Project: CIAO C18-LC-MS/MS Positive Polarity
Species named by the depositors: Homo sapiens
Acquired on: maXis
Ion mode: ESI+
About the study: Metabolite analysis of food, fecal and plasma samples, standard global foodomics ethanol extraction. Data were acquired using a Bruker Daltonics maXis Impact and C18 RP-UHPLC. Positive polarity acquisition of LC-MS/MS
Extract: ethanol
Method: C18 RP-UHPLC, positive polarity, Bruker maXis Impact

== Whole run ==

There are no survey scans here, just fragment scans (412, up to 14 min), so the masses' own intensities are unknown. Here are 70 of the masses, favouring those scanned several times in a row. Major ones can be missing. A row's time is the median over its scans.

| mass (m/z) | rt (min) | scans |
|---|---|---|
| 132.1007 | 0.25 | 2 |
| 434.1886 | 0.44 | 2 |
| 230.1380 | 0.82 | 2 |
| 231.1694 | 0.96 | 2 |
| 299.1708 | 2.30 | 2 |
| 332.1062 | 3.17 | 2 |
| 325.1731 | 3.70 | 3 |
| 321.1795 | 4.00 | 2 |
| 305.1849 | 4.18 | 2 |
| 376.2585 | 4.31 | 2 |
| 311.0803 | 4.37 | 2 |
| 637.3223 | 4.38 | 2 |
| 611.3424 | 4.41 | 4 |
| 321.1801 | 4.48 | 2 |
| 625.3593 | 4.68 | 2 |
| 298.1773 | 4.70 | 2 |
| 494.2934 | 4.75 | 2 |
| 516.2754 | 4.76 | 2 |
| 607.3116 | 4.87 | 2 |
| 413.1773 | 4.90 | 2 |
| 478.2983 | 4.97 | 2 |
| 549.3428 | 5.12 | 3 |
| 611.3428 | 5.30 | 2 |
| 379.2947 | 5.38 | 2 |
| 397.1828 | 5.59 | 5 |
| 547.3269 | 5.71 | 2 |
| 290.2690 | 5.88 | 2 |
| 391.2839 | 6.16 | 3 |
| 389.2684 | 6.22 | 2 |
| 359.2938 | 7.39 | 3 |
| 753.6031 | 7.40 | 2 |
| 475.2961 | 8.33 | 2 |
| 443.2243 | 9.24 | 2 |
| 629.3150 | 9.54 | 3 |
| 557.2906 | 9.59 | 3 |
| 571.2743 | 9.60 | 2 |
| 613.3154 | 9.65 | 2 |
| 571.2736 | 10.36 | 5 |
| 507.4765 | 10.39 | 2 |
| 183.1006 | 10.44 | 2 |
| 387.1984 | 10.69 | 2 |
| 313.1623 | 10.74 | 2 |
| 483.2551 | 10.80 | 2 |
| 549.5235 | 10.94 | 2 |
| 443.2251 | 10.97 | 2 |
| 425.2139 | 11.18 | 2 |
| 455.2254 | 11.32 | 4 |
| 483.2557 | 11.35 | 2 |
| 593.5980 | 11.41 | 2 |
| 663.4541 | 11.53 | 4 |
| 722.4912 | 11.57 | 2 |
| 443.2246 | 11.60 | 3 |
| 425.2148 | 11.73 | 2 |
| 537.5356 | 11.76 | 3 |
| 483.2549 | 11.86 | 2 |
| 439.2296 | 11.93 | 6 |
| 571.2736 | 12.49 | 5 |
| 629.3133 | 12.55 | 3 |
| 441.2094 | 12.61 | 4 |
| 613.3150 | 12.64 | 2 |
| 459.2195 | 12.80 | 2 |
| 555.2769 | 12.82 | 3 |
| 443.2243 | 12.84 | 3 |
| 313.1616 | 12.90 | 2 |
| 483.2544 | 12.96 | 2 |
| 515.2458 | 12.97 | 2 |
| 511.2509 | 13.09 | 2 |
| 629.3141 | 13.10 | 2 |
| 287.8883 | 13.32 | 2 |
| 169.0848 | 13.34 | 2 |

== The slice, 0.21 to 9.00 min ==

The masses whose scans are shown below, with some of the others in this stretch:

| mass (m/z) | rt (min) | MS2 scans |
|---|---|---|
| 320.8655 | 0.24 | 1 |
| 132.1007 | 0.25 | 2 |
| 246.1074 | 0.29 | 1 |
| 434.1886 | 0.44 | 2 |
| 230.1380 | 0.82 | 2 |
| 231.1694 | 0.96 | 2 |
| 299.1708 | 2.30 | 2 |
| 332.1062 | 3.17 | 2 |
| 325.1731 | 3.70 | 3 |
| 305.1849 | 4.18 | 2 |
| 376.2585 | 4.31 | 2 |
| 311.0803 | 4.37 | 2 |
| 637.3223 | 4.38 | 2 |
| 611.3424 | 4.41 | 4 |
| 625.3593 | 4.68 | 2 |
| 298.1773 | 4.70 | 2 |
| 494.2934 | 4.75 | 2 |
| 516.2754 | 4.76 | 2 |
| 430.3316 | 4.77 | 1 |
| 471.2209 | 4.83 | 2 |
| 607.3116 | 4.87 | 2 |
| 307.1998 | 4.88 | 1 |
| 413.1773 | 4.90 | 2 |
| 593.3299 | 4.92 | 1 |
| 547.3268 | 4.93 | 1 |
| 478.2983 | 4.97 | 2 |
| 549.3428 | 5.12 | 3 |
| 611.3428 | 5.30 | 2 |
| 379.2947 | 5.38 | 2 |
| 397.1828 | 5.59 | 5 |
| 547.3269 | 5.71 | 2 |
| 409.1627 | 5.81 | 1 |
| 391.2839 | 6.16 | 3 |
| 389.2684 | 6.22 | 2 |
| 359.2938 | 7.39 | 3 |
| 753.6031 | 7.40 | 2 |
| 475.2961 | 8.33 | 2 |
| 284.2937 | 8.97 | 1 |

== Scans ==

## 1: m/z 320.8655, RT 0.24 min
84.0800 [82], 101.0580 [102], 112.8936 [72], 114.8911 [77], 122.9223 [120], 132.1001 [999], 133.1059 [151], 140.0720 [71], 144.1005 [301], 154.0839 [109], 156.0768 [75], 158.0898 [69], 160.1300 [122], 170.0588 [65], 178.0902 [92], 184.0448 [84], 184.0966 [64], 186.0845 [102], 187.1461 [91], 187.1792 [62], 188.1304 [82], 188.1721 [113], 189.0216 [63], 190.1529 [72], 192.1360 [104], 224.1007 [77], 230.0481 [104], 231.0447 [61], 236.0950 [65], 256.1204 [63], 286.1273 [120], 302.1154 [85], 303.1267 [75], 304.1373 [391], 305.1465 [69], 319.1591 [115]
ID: Small ions: 84.0800 C5H10N+. No confident formula. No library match.

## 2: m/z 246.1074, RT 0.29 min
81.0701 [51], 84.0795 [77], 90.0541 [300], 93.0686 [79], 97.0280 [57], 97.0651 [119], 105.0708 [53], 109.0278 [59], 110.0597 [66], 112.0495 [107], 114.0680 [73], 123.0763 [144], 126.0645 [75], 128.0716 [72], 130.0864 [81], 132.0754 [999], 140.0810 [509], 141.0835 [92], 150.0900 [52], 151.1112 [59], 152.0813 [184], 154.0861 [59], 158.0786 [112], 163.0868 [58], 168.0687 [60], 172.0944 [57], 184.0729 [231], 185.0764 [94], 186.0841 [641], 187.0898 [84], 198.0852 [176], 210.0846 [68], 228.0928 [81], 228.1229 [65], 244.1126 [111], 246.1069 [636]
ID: Small ions: 126.0645 C5H8N3O+, 112.0495 C4H6N3O+, 110.0597 C6H8NO+, 109.0278 C6H5O2+, 97.0280 C5H5O2+, 93.0686 C7H9+, 90.0541 C3H8NO2+, 84.0795 C5H10N+, 81.0701 C6H9+. No confident formula. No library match.

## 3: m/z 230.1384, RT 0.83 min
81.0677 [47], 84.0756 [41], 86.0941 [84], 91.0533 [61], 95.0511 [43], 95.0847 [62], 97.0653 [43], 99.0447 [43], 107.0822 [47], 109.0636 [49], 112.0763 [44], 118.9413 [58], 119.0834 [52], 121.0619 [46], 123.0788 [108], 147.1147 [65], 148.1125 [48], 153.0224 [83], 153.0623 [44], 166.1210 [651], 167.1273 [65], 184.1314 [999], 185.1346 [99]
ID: Ion formula probably C11H20NO4+. This spectrum alone may not be enough to confirm it.
Fragment ions:
184.1314 C10H18NO2+ (CH2O2 lost)
166.1210 C10H16NO+ (CH2O2 + H2O lost)
109.0636 C7H9O+
95.0847 C7H11+
91.0533 C7H7+

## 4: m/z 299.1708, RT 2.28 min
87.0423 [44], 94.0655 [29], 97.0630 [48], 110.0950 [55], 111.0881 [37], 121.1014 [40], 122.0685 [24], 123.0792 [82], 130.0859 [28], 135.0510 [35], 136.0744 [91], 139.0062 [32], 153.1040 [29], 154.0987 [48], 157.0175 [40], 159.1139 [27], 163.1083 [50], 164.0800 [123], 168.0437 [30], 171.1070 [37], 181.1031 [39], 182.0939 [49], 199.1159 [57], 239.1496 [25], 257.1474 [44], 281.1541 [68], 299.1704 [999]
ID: Losses from the precursor: C2H4O2 to 239.1496. Small ions: 130.0859 C6H12NO2+, 110.0950 C7H12N+. No confident formula. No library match.

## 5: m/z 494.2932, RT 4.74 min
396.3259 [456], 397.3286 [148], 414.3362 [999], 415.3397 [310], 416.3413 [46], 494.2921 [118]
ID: Ion formula probably C27H44NO5S+. This scan alone may not settle the call.
Fragment ions:
494.2921 precursor
414.3362 C27H44NO2+ (SO3 lost)

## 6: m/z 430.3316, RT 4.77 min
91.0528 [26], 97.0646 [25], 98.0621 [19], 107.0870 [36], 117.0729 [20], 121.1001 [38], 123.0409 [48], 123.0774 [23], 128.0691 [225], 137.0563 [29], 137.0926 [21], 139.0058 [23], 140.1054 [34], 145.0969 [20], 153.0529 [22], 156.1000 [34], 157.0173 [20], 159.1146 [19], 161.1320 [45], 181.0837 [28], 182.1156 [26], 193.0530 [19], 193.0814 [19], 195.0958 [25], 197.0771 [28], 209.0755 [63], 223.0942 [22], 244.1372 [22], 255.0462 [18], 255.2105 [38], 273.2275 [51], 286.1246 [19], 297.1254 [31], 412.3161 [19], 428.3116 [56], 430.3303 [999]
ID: Ion formula probably C27H44NO3+.
Fragment ions:
430.3303 precursor
412.3161 C27H42NO2+ (H2O lost)
255.2105 C19H27+
182.1156 C10H16NO2+
161.1320 C12H17+
156.1000 C8H14NO2+
153.0529 C8H9O3+
140.1054 C8H14NO+
128.0691 C6H10NO2+
121.1001 C9H13+
97.0646 C6H9O+
91.0528 C7H7+

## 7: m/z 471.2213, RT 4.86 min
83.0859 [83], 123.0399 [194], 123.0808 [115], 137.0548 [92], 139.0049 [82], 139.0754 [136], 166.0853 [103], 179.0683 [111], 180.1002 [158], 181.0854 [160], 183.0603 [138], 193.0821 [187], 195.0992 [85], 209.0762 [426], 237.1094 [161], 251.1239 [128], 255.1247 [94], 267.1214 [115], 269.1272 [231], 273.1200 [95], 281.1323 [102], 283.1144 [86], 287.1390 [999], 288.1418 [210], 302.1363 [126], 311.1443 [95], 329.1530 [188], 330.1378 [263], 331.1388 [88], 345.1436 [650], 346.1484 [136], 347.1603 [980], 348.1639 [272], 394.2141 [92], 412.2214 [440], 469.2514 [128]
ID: Small ions: 139.0754 C8H11O2+, 83.0859 C6H11+. No confident formula. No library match.

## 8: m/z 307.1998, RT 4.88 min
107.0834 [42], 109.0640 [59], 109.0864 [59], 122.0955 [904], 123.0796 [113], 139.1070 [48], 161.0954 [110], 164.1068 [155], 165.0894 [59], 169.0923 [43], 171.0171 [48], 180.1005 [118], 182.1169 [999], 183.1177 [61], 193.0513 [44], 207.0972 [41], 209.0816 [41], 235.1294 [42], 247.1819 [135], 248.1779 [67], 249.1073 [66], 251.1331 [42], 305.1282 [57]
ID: Ion formula probably C17H27N2O3+.
Fragment ions:
182.1169 C10H16NO2+
180.1005 C10H14NO2+
165.0894 C10H13O2+
164.1068 C10H14NO+
161.0954 C11H13O+
122.0955 C8H12N+
109.0640 C7H9O+

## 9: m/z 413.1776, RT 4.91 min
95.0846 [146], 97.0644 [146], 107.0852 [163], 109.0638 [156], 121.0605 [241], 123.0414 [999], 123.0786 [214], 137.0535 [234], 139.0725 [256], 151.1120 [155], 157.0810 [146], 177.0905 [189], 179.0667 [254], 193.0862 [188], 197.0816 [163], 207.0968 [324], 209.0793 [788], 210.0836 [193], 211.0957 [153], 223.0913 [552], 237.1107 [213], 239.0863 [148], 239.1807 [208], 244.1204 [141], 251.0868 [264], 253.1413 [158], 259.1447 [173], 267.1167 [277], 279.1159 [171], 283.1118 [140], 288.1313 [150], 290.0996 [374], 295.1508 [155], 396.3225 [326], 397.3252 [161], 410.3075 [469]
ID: Small ions: 107.0852 C8H11+, 97.0644 C6H9O+, 95.0846 C7H11+. No confident formula. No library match.

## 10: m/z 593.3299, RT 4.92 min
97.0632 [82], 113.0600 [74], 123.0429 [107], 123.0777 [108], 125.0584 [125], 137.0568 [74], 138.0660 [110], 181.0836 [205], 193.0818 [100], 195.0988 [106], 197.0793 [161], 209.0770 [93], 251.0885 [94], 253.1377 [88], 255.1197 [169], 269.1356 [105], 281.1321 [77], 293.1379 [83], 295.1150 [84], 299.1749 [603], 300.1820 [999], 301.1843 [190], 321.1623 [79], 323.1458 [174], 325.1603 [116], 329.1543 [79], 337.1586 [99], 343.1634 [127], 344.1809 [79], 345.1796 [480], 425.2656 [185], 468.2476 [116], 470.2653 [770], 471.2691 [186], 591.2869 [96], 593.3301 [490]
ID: Likely formula C33H44N4O6 ([M+H]+, ion C33H45N4O6+). Class: Tetrapyrroles and derivatives. This scan alone may not settle the call.
Fragment ions:
593.3301 precursor
470.2653 C31H36NO3+
345.1796 C19H25N2O4+
344.1809 C15H26N3O6+
343.1634 C19H23N2O4+
325.1603 C15H23N3O5+•
323.1458 C17H23O6+
321.1623 C25H21+
300.1820 C18H24N2O2+•
299.1749 C18H23N2O2+
295.1150 C15H19O6+
281.1321 C22H17+
269.1356 C14H21O5+
253.1377 C9H21N2O6+
138.0660 C6H8N3O+
125.0584 C7H9O2+
Ranked candidates for C33H44N4O6 [M+H]+:
0.09 CCC1=C(C)C(=O)NC1CC1=NC(=Cc2[nH]c(CC3NC(=O)C(CC)C3C)c(C)c2CCC(=O)O)C(CCC(=O)O)=C1C (in silico)
0.03 CCC=C(C)C(Cc1[nH]c(C=C2N=C(CC3NC(=O)C(C)=C3CC)C(C)=C2CCC(=O)O)c(CCC(=O)O)c1C)NC=O
0.88 none of these

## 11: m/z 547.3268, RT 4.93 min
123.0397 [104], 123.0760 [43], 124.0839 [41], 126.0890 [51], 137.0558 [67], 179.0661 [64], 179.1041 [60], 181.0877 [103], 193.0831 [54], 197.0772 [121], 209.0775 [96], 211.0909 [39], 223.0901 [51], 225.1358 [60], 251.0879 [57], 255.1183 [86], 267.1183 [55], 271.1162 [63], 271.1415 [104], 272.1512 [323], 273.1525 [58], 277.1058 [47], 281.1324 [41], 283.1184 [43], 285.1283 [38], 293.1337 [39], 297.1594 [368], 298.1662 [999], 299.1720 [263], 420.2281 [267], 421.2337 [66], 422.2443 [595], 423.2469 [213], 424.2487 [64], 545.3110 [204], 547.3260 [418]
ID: Likely formula C32H42N4O4 ([M+H]+, ion C32H43N4O4+). This scan alone may not settle the call.
Fragment ions:
547.3260 precursor
422.2443 C30H32NO+
420.2281 C30H30NO+
298.1662 C18H22N2O2+•
297.1594 C18H21N2O2+
277.1058 C16H13N4O+
272.1512 C16H20N2O2+•
271.1415 C16H19N2O2+
271.1162 C14H15N4O2+
225.1358 C15H17N2+

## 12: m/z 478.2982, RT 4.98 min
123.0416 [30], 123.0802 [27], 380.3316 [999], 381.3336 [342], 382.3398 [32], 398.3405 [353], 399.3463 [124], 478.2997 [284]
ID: Ion formula probably C27H44NO4S+. Another ion of the same compound would help confirm this.

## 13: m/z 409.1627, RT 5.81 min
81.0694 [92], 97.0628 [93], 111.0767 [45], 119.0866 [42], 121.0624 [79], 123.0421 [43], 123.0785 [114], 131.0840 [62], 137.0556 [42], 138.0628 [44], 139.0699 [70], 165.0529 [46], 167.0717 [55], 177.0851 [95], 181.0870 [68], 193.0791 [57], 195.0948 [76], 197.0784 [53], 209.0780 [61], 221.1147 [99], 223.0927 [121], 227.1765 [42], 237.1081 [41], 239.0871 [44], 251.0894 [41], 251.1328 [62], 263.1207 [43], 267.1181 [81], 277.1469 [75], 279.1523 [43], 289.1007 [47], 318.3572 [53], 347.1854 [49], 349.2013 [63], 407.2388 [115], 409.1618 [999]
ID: Ion formula probably C22H26NaO6+. Another ion of the same compound would help confirm this.

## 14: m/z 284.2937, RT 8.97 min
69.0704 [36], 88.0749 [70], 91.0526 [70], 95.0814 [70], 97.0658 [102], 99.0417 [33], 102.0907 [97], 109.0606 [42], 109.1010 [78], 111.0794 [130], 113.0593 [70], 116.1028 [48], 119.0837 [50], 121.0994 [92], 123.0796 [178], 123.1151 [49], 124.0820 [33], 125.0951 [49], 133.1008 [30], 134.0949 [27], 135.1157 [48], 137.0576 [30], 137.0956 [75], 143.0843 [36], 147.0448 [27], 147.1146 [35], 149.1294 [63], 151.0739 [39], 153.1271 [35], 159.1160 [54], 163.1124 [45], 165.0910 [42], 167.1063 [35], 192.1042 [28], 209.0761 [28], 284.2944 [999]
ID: Ion formula probably C18H38NO+.

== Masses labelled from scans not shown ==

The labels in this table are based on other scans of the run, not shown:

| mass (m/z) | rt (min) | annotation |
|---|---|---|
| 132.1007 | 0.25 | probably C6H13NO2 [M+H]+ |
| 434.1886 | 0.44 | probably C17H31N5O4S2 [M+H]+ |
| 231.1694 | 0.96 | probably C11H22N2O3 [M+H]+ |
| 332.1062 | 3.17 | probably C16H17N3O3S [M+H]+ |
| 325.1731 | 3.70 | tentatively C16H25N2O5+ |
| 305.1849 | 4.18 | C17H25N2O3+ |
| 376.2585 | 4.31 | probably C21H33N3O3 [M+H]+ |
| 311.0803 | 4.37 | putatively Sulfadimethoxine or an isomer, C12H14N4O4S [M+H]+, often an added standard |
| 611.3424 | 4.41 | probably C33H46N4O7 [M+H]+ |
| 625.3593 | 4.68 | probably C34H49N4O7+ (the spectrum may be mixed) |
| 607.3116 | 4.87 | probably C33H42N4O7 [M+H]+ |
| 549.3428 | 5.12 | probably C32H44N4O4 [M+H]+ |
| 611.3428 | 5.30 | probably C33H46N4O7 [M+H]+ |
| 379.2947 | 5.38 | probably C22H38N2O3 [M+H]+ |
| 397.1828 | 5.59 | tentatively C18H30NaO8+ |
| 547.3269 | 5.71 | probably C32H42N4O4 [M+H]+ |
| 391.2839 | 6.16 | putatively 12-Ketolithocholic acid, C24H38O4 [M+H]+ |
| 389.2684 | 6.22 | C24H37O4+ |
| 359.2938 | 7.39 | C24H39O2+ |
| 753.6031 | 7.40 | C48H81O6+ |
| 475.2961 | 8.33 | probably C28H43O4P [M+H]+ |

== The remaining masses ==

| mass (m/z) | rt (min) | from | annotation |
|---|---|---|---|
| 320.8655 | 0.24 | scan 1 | unassigned |
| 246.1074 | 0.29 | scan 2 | unassigned |
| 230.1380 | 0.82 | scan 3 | tentatively C11H20NO4+ |
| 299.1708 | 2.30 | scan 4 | unassigned |
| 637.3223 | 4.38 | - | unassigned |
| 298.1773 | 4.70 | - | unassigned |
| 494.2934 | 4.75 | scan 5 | tentatively C27H44NO5S+ |
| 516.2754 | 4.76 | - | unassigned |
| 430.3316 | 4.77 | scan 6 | tentatively C27H44NO3+ |
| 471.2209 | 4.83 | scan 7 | unassigned |
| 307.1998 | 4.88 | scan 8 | tentatively C17H27N2O3+ |
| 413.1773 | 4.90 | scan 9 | unassigned |
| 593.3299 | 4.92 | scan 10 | probably C33H44N4O6 [M+H]+ |
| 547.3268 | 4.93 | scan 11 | probably C32H42N4O4 [M+H]+ |
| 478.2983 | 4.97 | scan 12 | tentatively C27H44NO4S+ |
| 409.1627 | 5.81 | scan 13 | tentatively C22H26NaO6+ |
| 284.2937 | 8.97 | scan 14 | tentatively C18H38NO+ |